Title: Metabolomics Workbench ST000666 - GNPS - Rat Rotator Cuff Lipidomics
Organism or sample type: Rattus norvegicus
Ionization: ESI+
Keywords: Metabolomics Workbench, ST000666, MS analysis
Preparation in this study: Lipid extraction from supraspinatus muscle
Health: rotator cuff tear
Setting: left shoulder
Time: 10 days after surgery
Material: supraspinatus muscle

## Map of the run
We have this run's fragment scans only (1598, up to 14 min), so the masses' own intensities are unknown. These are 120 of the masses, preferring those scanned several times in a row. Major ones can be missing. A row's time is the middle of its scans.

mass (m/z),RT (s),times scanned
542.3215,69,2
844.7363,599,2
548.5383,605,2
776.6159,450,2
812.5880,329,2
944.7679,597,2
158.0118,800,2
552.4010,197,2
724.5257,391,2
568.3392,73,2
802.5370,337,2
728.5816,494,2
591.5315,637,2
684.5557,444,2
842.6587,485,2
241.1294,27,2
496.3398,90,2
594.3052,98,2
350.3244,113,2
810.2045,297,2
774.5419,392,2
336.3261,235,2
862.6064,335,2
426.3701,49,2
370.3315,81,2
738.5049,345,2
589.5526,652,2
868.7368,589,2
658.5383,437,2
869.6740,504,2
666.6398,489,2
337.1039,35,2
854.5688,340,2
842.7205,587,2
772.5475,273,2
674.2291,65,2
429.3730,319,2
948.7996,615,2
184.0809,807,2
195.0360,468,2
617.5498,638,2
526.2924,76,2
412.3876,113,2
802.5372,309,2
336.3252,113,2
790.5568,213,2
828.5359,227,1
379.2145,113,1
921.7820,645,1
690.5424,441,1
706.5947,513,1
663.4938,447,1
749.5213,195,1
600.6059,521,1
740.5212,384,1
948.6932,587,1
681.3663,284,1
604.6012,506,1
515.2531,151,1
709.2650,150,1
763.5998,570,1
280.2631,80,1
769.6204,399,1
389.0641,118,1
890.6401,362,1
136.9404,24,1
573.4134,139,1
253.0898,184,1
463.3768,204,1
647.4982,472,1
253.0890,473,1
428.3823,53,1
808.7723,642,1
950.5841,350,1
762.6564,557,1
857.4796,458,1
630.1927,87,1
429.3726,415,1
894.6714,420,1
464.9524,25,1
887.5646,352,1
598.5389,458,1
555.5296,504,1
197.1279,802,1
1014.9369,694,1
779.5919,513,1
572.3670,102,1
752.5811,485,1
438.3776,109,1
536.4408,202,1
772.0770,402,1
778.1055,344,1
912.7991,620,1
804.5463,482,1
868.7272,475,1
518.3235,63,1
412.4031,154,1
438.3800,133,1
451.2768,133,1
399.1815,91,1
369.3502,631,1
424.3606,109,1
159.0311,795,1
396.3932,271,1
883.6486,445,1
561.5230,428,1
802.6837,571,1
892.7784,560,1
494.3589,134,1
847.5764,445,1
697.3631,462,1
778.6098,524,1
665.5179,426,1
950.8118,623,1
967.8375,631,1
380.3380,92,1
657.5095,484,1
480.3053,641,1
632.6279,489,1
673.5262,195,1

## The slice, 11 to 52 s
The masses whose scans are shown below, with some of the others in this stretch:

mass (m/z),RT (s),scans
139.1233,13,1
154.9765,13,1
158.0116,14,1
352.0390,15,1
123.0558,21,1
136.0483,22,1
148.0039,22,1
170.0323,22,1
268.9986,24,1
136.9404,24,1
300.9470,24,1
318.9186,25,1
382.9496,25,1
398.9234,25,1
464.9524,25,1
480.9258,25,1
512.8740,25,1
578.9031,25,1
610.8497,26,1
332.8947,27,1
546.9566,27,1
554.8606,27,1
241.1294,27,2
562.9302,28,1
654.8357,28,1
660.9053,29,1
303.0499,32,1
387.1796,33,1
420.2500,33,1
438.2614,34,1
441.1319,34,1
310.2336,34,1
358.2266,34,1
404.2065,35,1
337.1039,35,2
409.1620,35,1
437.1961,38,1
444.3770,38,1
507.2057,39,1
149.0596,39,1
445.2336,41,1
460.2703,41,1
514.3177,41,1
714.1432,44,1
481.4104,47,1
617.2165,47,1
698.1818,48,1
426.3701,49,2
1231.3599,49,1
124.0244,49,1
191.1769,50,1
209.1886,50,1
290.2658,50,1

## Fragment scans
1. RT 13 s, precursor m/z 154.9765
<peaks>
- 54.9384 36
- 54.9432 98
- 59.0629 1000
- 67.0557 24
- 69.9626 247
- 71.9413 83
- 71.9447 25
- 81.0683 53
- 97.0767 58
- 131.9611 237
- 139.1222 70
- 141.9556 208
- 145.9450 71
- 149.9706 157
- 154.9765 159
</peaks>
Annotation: Reads as inorganic or metal-containing ion. Confidence 0.80.

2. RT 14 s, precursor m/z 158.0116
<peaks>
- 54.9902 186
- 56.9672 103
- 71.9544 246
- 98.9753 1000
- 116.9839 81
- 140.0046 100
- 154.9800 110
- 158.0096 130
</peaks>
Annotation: Reads as inorganic or metal-containing ion. Confidence 0.80.

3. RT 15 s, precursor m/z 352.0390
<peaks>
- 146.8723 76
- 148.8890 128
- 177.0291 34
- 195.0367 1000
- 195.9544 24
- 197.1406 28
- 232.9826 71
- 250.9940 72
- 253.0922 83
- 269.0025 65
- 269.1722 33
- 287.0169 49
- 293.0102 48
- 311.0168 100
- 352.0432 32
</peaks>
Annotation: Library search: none. Candidate ion formulas, none certain: C9H16NNaO10P+, score 0.30.

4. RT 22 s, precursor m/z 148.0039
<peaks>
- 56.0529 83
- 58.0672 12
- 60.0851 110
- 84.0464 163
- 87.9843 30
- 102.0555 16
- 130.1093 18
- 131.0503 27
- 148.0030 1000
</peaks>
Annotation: Tentative composition C2H7NNaO3S+. A better scan would help confirm this.

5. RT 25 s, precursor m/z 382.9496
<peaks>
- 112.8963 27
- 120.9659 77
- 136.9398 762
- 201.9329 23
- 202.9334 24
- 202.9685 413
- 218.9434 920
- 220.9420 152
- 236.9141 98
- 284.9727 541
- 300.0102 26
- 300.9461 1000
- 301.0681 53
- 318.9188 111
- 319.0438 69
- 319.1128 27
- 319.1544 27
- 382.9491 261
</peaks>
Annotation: Reads as inorganic or metal-containing ion. Confidence 0.80.

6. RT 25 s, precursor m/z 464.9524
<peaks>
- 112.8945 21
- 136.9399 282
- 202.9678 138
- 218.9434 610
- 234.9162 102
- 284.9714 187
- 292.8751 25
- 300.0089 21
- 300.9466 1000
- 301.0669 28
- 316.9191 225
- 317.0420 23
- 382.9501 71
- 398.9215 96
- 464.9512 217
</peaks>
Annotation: Reads as inorganic or metal-containing ion. Confidence 0.80.

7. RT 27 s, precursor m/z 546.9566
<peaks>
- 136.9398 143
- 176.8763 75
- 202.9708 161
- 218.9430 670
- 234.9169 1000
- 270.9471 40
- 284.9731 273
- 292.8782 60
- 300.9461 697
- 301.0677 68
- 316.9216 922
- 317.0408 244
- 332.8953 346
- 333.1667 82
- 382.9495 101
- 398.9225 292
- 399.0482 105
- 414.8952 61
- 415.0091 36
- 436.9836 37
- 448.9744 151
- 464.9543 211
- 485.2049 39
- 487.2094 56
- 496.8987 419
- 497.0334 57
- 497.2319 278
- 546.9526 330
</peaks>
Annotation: Reads as inorganic or metal-containing ion. Confidence 0.80.

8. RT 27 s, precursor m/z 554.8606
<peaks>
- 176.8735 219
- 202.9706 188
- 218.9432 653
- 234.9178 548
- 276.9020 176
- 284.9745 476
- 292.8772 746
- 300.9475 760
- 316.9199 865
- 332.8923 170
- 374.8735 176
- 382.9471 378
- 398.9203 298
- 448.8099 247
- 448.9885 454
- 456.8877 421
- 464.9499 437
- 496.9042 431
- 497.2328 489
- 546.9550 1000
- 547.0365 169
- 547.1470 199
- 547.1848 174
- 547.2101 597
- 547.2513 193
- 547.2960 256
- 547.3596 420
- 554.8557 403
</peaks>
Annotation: Reads as inorganic or metal-containing ion. Confidence 0.65.

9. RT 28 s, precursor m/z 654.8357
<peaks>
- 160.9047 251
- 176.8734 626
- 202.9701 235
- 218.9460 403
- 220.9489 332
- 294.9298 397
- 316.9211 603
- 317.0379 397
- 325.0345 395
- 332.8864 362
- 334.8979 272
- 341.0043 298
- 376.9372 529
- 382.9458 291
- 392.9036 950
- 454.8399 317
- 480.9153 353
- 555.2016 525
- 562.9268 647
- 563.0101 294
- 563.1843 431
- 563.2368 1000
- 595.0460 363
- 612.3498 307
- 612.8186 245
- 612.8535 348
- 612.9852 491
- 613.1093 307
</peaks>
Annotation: Reads as inorganic or metal-containing ion. Confidence 0.65.

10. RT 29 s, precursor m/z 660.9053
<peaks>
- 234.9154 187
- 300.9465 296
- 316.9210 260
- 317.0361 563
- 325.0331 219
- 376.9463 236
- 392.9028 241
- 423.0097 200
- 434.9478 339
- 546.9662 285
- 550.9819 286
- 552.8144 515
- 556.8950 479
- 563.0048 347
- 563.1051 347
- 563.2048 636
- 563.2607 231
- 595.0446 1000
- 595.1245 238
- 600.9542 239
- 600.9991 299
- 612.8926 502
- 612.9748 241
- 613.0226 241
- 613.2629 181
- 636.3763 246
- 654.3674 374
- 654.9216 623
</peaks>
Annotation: Reads as inorganic or metal-containing ion. A better scan would help confirm this. Confidence 0.68.

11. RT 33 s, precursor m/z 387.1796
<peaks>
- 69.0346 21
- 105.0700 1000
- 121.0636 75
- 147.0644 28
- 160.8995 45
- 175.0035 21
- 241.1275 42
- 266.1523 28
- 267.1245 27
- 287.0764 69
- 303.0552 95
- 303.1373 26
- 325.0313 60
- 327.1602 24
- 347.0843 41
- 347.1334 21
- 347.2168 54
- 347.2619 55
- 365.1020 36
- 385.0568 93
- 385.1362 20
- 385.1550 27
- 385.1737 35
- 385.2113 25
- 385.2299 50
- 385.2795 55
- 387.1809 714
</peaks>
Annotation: [M+H]+ of C22H26O6, probably Cc1ccc(C2OC3COC(c4ccc(C)cc4)OC3C(C(O)CO)O2)cc1. Confidence 0.70.
Structure candidates for C22H26O6 [M+H]+, most likely first: 70% Cc1ccc(C2OC3COC(c4ccc(C)cc4)OC3C(C(O)CO)O2)cc1 | 30% none of these
Annotated peaks: 387.1809: C22H27O6+ precursor | 105.0700: C8H9+

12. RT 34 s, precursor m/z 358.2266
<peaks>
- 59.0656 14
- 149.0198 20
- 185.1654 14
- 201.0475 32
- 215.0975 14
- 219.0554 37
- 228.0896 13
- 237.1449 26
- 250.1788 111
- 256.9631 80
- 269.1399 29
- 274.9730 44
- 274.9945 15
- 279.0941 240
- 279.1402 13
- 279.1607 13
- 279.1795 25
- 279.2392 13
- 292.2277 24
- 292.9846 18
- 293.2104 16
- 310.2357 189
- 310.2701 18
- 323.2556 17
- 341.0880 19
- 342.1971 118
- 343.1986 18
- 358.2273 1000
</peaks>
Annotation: Tentative composition C24H28N3+.

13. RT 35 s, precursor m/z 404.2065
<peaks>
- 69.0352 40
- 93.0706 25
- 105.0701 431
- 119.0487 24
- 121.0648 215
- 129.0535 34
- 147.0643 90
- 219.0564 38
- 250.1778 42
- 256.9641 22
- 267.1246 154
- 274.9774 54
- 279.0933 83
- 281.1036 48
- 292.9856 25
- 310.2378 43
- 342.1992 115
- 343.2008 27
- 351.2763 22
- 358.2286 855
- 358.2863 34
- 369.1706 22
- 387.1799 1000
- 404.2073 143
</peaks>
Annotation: Elutes with scan 11, and together they fit one molecule, C22H26O6, as [M+H]+ there and [M+NH4]+ here. So this ion is probably C22H30NO6+.
Structure candidates for C22H26O6 [M+NH4]+, most likely first: 31% Cc1ccc(C2OC3COC(c4ccc(C)cc4)OC3C(C(O)CO)O2)cc1 | 6% Cc1ccccc1C1OC2COC(c3ccccc3C)OC2C(C(O)CO)O1 | 6% CC1(c2ccccc2)OC2COC(C)(c3ccccc3)OC2C(C(O)CO)O1 | 3% Cc1ccc(C2OCC(C(O)C(O)C3COC(c4ccc(C)cc4)O3)O2)cc1 | 54% none of these
Annotated peaks: 404.2073: C22H30NO6+ precursor | 387.1799: C22H27O6+ | 281.1036: C14H17O6+ | 267.1246: C17H17NO2+• | 147.0643: C6H11O4+ | 121.0648: C8H9O+ | 105.0701: C8H9+

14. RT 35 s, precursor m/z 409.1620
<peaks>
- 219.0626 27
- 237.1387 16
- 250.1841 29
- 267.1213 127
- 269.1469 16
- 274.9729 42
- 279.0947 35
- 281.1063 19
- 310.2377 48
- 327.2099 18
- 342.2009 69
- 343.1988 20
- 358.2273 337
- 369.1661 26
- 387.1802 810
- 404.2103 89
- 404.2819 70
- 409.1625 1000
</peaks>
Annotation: Elutes with scan 11, and together they fit one molecule, C22H26O6, as [M+H]+ there and [M+Na]+ here. That would make the ion C22H26NaO6+.

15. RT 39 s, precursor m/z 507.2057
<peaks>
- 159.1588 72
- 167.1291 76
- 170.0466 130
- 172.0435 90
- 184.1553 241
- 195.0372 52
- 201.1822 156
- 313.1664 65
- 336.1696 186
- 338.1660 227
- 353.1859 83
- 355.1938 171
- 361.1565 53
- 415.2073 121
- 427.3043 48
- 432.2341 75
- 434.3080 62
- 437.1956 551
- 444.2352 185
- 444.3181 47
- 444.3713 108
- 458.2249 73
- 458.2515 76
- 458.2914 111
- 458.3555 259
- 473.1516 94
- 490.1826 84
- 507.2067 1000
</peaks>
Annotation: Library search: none. No formula scored well. Mass differences fit NH3 to 490.1826. Fragments with one fitting formula: 167.1291 C8H15N4+.

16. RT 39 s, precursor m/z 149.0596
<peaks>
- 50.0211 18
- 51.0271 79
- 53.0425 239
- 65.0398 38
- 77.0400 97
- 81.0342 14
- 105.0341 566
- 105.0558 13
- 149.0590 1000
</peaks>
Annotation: [M+H-H2O]+ of C9H10O3; best candidate, uncertain: 2-Hydroxyethyl benzoate, O=C(OCCO)c1ccccc1. Confidence 0.54.
Structure candidates, most likely first: 54% 2-Hydroxyethyl benzoate, O=C(OCCO)c1ccccc1 as [M+H-H2O]+ | 8% Vinyl benzoate, C=COC(=O)c1ccccc1 as [M+H]+ | 38% none of these
Annotated peaks: 149.0590: C9H9O2+ precursor | 105.0341: C7H5O+

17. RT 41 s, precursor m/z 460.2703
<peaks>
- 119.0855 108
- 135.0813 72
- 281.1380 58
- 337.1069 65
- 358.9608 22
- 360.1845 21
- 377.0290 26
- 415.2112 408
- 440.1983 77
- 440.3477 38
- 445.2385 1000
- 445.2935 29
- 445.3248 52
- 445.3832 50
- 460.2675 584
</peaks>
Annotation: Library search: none. No formula scored well. Fragments with one fitting formula: 135.0813 C9H11O+, 119.0855 C9H11+.

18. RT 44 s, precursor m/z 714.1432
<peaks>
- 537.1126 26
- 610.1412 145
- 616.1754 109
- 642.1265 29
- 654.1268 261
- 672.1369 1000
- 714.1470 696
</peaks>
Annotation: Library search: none. No formula scored well. Mass differences fit C2H2O to 672.1369, C2H4O2 to 654.1268.

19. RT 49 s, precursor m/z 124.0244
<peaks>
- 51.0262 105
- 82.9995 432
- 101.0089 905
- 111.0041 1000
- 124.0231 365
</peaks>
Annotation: Probably not a sample metabolite as such: magnesium adduct ion, MgC4H6NO2+. Confidence 0.80.

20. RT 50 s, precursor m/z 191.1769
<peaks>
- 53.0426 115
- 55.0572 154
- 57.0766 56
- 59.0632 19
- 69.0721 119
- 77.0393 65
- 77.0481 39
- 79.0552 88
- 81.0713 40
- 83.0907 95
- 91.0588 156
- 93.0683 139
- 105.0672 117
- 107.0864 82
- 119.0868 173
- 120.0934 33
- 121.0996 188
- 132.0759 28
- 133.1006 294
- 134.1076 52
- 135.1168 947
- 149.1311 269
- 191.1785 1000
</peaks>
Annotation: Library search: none. No formula scored well. Mass differences fit C3H6 to 149.1311. Fragments with one fitting formula: 133.1006 C10H13+.

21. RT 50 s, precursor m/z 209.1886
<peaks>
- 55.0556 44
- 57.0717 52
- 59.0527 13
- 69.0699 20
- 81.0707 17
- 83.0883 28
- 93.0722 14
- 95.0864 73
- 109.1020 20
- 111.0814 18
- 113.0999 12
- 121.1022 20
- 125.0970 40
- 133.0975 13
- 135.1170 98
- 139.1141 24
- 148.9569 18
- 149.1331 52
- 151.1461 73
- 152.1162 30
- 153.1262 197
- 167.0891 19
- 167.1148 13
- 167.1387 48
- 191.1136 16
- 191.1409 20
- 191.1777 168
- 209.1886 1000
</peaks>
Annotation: Ion formula C14H25O+; adduct and structure open. A better scan would help confirm this.

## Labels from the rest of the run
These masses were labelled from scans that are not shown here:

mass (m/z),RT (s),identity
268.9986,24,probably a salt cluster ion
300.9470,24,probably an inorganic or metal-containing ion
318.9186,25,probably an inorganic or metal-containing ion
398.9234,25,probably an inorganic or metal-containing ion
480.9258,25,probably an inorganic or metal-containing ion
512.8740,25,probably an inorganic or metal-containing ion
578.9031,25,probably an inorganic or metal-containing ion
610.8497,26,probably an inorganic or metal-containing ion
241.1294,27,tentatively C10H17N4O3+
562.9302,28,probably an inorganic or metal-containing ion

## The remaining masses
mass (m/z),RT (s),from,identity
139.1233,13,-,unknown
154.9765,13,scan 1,probably an inorganic or metal-containing ion
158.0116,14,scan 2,probably an inorganic or metal-containing ion
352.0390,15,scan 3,unknown
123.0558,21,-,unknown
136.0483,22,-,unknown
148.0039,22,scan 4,tentatively C2H7NNaO3S+
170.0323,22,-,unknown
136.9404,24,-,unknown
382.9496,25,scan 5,probably an inorganic or metal-containing ion
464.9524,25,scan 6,probably an inorganic or metal-containing ion
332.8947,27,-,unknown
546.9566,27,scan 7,probably an inorganic or metal-containing ion
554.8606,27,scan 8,probably an inorganic or metal-containing ion
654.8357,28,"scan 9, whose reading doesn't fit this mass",unknown
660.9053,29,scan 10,probably an inorganic or metal-containing ion
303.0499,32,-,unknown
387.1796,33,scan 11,"likely Cc1ccc(C2OC3COC(c4ccc(C)cc4)OC3C(C(O)CO)O2)cc1, C22H26O6 [M+H]+"
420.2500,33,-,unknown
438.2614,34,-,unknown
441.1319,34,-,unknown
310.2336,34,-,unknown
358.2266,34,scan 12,tentatively C24H28N3+
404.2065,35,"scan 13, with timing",probably [M+NH4]+ of the molecule that gives 387.1796 (C22H26O6)
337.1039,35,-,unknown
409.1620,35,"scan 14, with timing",probably [M+Na]+ of the molecule that gives 387.1796 (C22H26O6)
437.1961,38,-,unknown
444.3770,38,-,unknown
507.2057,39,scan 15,unknown
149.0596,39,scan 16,"tentatively 2-Hydroxyethyl benzoate, C9H10O3 [M+H-H2O]+, usually a lab contaminant"
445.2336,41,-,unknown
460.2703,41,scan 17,unknown
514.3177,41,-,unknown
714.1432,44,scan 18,unknown
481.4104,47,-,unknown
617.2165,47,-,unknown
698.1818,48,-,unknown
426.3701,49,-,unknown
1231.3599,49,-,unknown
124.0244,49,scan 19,probably a magnesium adduct ion
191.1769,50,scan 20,unknown
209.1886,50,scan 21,probably C14H25O+
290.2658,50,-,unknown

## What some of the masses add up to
- At 33 s, 3 masses probably come from one molecule, likely Cc1ccc(C2OC3COC(c4ccc(C)cc4)OC3C(C(O)CO)O2)cc1 (C22H26O6): 387.1796 [M+H]+, 409.1620 [M+Na]+ and 404.2065 [M+NH4]+.